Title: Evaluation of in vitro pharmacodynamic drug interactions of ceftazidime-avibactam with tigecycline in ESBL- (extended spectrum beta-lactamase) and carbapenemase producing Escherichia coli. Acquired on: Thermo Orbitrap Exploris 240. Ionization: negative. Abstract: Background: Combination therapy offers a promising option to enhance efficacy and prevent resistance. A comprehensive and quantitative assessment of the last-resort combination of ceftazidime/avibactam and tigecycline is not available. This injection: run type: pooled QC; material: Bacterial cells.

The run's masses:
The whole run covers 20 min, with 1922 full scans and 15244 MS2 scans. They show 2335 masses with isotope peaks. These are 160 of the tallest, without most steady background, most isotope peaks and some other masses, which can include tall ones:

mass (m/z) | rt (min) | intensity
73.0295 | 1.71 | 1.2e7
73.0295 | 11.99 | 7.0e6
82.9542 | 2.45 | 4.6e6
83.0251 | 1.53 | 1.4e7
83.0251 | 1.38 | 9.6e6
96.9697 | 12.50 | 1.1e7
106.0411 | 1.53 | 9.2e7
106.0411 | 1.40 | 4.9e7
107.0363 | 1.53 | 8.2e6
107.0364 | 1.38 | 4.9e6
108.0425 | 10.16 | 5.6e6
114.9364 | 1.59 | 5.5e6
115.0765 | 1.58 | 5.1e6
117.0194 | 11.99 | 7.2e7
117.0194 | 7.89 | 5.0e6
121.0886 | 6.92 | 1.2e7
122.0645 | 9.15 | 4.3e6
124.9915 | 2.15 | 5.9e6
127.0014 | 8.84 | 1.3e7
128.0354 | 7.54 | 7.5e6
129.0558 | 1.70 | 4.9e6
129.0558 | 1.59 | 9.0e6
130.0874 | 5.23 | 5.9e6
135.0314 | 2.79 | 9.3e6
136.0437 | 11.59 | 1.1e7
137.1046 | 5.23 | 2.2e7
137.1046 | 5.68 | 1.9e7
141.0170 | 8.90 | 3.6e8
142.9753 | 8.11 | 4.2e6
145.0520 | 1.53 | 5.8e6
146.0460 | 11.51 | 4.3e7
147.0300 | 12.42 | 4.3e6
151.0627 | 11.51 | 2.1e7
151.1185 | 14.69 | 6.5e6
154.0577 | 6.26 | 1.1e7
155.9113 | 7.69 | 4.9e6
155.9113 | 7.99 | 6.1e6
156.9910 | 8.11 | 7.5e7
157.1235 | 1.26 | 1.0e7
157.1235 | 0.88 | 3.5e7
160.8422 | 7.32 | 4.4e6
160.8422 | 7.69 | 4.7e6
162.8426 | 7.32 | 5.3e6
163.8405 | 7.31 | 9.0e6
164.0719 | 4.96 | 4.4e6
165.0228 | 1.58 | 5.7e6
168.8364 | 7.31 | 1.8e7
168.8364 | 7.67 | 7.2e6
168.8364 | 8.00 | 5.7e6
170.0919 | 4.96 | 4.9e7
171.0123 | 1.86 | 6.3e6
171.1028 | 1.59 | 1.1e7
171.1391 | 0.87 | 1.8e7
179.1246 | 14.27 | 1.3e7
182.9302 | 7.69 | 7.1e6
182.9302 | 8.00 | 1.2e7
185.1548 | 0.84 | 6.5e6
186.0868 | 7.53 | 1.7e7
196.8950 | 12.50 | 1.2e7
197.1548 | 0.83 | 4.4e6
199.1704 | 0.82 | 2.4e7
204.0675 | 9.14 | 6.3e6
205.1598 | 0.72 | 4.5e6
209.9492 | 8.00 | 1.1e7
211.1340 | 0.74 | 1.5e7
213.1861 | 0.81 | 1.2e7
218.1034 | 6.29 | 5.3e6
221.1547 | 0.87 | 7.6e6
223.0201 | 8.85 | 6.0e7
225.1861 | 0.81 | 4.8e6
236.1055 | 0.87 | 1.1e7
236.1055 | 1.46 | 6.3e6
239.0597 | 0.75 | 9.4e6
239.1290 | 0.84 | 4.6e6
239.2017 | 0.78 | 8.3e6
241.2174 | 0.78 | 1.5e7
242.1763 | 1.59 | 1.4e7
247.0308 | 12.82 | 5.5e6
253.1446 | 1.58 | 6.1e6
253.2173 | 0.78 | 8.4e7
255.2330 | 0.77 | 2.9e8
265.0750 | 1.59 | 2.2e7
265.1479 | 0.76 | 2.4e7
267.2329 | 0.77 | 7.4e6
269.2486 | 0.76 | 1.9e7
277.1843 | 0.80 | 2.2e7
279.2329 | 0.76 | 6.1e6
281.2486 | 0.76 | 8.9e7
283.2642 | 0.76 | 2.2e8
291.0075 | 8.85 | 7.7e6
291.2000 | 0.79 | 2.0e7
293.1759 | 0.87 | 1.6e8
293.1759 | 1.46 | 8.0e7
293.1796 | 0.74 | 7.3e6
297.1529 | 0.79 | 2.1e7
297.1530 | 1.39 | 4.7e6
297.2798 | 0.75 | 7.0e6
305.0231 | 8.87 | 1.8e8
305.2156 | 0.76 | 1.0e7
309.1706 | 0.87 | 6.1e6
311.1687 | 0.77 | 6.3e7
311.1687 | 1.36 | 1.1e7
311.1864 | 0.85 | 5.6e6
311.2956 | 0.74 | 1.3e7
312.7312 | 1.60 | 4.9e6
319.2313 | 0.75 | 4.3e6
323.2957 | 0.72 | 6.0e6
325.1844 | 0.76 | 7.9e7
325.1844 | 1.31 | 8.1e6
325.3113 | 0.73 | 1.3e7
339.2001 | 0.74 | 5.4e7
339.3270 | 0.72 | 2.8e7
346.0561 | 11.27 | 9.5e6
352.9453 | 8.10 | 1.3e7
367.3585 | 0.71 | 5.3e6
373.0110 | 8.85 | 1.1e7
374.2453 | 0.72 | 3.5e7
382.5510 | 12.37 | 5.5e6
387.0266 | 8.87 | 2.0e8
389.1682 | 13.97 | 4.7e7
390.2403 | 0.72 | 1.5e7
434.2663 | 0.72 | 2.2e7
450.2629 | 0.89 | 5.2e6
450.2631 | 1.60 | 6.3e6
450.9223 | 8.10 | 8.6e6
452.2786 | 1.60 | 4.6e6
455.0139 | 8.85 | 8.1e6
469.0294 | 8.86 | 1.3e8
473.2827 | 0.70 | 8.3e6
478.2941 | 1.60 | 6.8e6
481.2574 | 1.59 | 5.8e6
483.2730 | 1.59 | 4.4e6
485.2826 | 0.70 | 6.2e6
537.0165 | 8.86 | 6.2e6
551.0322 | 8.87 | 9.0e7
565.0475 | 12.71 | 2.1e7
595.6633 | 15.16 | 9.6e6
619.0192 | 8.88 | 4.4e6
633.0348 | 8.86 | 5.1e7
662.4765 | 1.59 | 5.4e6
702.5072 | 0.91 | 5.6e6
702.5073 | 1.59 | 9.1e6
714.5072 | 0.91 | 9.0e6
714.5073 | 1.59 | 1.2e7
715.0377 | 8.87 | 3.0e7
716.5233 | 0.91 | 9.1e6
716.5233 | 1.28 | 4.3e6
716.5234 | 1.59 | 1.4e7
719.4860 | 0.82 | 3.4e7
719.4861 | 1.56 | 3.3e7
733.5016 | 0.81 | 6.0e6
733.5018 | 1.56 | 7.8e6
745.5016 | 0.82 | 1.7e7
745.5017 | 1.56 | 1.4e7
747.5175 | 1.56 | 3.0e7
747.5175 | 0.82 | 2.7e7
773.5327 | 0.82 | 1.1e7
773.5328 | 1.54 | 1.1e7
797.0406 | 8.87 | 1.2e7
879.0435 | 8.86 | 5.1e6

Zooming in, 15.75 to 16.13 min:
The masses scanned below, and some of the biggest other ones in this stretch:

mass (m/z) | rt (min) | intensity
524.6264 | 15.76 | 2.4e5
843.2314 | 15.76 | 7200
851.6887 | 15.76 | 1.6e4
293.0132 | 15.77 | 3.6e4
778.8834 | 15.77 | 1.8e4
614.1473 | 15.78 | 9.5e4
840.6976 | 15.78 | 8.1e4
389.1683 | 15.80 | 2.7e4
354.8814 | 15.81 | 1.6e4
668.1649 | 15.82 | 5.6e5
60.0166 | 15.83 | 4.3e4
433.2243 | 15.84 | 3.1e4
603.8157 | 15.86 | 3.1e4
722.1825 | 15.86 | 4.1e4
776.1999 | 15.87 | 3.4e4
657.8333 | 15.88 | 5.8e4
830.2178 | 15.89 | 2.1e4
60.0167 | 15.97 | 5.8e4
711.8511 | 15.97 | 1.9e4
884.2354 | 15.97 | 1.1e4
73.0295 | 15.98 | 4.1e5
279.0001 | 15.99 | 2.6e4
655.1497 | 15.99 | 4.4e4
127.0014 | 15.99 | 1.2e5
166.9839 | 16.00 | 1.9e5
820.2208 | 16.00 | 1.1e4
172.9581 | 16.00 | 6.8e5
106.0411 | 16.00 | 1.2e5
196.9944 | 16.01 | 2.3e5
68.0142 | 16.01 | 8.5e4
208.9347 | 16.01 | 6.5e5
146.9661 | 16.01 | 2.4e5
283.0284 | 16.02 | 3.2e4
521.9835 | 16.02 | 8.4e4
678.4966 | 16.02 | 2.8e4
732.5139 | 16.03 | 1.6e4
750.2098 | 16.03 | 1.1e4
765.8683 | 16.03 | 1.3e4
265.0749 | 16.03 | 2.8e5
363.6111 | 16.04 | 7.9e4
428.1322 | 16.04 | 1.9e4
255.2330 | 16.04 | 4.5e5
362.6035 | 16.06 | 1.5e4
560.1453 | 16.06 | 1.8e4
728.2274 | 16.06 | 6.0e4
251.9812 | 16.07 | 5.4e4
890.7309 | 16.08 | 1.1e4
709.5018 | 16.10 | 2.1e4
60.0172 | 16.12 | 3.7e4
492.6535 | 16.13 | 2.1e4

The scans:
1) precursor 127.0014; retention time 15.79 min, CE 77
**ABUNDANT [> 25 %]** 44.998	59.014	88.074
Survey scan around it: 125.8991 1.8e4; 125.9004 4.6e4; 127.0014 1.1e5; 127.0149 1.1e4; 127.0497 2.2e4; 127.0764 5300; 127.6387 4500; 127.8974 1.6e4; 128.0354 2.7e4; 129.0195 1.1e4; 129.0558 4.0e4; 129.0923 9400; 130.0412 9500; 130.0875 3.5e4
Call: Likely salt cluster ion: C3H4O4Na-. Estimated probability 0.97.

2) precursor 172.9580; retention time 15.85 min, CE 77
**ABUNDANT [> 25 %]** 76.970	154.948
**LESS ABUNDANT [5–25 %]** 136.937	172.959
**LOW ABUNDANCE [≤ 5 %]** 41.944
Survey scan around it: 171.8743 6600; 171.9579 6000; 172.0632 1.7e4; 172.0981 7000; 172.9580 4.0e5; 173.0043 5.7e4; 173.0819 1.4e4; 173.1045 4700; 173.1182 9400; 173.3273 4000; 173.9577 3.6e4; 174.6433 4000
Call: Tentative composition C2H5O5S2-. This ion alone may not settle the call. Estimated probability 0.70.
Peak formulas, by exact mass:
172.959 C2H5O5S2- precursor
154.948 C2H3O4S2- loss of H2O
136.937 C2HO3S2- loss of 2 H2O
76.970 CHO2S- loss of CH4O3S

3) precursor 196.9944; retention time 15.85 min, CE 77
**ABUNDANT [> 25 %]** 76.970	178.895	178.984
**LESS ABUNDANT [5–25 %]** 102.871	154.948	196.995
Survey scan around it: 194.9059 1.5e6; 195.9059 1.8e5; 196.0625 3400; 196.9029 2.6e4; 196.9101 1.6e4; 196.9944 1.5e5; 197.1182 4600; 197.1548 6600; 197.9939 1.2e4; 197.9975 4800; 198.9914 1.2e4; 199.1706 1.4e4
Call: Reads as inorganic or metal-containing ion. Estimated probability 0.80.

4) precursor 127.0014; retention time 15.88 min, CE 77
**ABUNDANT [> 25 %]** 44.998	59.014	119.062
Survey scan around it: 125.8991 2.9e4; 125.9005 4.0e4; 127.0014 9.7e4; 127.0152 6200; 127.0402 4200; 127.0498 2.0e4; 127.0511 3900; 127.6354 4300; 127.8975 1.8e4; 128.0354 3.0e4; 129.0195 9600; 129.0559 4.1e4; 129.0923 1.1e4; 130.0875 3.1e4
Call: Likely salt cluster ion: C3H4O4Na-. A better scan would help confirm this. Estimated probability 0.94.

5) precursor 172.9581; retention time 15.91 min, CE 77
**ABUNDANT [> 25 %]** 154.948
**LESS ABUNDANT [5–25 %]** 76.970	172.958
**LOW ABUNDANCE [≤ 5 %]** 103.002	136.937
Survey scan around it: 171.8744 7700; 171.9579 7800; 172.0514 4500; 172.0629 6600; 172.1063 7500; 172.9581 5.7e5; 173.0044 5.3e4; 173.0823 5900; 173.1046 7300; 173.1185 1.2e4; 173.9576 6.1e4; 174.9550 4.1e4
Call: Tentative composition C2H5O5S2-. This ion alone may not settle the call. Estimated probability 0.67.
Peak formulas, by exact mass:
172.958 C2H5O5S2- precursor
154.948 C2H3O4S2- loss of H2O
76.970 CHO2S- loss of CH4O3S

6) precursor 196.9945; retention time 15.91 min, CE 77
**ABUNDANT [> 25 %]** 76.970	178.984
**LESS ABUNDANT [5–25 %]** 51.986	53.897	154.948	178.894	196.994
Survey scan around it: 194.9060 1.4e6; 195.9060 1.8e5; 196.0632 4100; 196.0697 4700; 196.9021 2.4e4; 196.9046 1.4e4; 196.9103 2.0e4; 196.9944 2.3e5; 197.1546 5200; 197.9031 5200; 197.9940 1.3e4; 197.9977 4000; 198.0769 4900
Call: Reads as inorganic or metal-containing ion. Estimated probability 0.80.

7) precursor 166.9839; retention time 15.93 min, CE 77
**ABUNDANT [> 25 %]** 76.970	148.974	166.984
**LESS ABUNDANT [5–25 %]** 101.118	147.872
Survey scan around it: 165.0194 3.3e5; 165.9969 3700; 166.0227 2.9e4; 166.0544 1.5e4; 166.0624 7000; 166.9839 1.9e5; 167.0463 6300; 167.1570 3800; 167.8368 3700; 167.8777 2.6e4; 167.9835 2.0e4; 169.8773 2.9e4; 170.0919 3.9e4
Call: Tentative composition C4H7O3S2-. A better scan would help confirm this. Estimated probability 0.83.
Peak formulas, by exact mass:
166.984 C4H7O3S2- precursor
148.974 C4H5O2S2- loss of H2O
76.970 CHO2S- loss of C3H6OS

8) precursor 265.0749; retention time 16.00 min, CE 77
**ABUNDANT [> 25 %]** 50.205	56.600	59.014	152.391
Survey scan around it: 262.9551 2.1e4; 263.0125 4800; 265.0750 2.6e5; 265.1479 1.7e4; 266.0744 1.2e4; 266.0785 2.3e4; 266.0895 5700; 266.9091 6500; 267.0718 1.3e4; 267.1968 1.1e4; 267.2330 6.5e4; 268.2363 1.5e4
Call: Ion formula C10H17O6S-; adduct and structure open. A better scan would help confirm this. Estimated probability 0.91.
Peak formulas, by exact mass:
59.014 C2H3O2-

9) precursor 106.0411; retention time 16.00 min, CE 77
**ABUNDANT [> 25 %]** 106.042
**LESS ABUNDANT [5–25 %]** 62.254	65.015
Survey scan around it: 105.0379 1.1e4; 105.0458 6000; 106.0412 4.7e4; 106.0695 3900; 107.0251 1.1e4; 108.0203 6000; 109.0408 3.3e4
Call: Ion C5H4N3-, likely [M-H]- of C5H5N3; structure open. A better scan would help confirm this. Estimated probability 0.84.
Peak formulas, by exact mass:
106.042 C5H4N3- precursor
65.015 C3HN2- loss of C2H3N

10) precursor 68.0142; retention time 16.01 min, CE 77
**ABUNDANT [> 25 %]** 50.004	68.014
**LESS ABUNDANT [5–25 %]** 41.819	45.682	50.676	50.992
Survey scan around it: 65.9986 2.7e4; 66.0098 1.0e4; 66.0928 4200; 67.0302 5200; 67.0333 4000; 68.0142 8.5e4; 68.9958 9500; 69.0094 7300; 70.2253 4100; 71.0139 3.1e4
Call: Ion C3H2NO-, likely [M-H]- of C3H3NO; structure open. Estimated probability 0.97.
Peak formulas, by exact mass:
68.014 C3H2NO- precursor
50.004 C3N- loss of H2O
Structure candidates for C3H3NO [M-H]-, most likely first:
Propiolamide, C#CC(N)=O, p=0.08
2-aminocycloprop-2-en-1-one, Nc1cc1=O, p=0.03
ON=c1cc1 (in silico), p=0.03
Acetyl cyanide, CC(=O)C#N, p=0.03
not listed, p=0.83

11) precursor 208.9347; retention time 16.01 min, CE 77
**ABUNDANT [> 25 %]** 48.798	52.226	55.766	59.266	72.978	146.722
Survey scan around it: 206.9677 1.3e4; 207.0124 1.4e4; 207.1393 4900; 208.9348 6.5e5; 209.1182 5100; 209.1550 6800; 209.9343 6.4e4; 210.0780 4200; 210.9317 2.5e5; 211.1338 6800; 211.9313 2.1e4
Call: Tentative composition C5H3Cl2N2OS-. A better scan would help confirm this. Some main peaks are unassigned, so the spectrum may be mixed.

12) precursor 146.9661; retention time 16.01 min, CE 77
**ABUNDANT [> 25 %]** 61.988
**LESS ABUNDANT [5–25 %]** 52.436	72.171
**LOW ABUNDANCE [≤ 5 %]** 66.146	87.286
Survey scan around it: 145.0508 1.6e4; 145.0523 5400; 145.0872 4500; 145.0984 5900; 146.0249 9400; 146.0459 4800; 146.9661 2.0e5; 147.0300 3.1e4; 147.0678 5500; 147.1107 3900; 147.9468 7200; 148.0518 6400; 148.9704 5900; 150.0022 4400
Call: Reads as inorganic or metal-containing ion. A better scan would help confirm this. Estimated probability 0.78.

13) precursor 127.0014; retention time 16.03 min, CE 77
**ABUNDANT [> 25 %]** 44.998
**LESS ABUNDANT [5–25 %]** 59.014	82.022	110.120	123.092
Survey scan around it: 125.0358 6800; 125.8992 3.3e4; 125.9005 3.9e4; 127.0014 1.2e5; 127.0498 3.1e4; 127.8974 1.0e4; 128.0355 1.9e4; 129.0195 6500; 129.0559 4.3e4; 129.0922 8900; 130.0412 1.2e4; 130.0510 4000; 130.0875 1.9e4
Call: Likely salt cluster ion: C3H4O4Na-. A better scan would help confirm this. Estimated probability 0.95.

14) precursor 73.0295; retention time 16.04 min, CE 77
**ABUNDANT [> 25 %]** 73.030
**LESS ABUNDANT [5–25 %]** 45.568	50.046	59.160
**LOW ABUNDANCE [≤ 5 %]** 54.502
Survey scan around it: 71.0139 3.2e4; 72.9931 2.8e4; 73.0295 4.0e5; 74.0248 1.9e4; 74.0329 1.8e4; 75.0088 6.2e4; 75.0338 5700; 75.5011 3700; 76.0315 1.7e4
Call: Tentative composition C3H5O2-. A better scan would help confirm this.

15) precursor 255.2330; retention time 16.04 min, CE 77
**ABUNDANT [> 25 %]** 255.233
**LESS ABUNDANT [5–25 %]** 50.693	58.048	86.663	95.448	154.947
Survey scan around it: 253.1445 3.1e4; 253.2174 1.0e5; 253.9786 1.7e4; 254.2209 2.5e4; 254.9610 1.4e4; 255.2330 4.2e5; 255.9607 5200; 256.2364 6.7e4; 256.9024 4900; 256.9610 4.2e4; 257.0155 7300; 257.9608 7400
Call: Ion formula C16H31O2-; adduct and structure open. A better scan would help confirm this.

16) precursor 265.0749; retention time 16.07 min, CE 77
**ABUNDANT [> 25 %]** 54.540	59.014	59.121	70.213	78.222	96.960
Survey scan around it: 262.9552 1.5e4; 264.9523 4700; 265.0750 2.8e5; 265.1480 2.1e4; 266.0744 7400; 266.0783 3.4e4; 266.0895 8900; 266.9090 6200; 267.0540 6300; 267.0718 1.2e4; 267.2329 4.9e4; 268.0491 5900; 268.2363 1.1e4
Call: Ion formula C10H17O6S-; adduct and structure open. A better scan would help confirm this. Estimated probability 0.91.
Peak formulas, by exact mass:
96.960 HO4S-
59.014 C2H3O2-

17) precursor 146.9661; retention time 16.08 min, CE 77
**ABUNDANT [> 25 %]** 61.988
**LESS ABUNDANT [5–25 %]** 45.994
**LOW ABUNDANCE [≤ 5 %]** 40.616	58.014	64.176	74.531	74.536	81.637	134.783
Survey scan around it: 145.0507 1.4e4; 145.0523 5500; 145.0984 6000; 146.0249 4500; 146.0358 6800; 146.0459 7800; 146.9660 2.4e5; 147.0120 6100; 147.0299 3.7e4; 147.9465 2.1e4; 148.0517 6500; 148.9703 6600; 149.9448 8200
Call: Reads as inorganic or metal-containing ion. A better scan would help confirm this. Estimated probability 0.78.

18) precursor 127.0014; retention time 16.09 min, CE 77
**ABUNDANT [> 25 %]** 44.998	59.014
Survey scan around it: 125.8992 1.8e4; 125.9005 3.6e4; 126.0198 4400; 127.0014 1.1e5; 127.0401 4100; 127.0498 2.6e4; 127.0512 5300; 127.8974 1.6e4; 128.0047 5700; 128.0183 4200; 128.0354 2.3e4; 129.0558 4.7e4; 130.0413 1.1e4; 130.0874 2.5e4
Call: Likely salt cluster ion: C3H4O4Na-. Estimated probability 0.97.

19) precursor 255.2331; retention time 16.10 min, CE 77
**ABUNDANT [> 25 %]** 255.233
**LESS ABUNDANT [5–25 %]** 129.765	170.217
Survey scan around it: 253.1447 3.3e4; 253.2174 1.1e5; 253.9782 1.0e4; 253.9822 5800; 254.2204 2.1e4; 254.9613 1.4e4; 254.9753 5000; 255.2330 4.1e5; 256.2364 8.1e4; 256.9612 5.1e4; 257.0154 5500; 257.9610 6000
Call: Ion formula C16H31O2-; adduct and structure open. A better scan would help confirm this.

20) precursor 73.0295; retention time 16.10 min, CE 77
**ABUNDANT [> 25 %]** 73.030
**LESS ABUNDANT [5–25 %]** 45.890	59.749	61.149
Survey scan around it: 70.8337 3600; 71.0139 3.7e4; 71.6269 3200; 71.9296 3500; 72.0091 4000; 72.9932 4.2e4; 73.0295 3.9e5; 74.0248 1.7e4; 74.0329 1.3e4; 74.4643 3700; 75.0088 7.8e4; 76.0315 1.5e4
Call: Ion formula C3H5O2-; adduct and structure open. A better scan would help confirm this.

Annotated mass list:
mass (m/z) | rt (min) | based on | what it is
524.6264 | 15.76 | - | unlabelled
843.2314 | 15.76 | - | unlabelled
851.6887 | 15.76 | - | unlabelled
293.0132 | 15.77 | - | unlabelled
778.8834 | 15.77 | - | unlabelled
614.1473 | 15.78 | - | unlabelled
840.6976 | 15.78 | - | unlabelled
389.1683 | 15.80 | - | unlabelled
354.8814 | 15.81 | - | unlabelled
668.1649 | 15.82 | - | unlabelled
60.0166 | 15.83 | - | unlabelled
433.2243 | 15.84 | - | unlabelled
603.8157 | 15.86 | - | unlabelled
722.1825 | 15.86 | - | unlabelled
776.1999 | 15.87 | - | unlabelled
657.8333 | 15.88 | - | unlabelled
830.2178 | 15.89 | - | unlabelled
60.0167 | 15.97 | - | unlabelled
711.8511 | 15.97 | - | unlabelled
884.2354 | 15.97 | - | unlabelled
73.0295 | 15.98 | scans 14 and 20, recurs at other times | tentatively C3H5O2- (perhaps background, or a peak's tail)
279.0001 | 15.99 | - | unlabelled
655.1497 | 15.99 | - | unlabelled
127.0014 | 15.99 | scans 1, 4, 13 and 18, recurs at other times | probably a salt cluster ion (perhaps background, or a peak's tail)
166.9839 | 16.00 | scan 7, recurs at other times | tentatively C4H7O3S2- (perhaps background, or a peak's tail)
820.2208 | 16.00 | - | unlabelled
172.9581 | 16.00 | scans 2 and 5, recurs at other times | tentatively C2H5O5S2- (perhaps background, or a peak's tail)
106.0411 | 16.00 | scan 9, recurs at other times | probably C5H5N3 [M-H]- (perhaps background, or a peak's tail)
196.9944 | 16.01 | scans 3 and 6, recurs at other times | probably an inorganic or metal-containing ion (perhaps background, or a peak's tail)
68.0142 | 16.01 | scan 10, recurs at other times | probably C3H3NO [M-H]- (perhaps background, or a peak's tail)
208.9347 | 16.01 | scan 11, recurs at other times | tentatively C5H3Cl2N2OS- (the spectrum may be mixed) (perhaps background, or a peak's tail)
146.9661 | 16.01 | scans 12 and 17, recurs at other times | probably an inorganic or metal-containing ion (perhaps background, or a peak's tail)
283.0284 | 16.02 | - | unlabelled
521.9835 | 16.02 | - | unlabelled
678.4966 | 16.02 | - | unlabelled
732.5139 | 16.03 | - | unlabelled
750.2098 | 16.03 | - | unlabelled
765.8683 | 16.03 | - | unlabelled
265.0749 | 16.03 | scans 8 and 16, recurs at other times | probably C10H17O6S- (perhaps background, or a peak's tail)
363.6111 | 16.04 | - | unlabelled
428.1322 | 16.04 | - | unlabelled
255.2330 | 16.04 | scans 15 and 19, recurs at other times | probably C16H31O2- (perhaps background, or a peak's tail)
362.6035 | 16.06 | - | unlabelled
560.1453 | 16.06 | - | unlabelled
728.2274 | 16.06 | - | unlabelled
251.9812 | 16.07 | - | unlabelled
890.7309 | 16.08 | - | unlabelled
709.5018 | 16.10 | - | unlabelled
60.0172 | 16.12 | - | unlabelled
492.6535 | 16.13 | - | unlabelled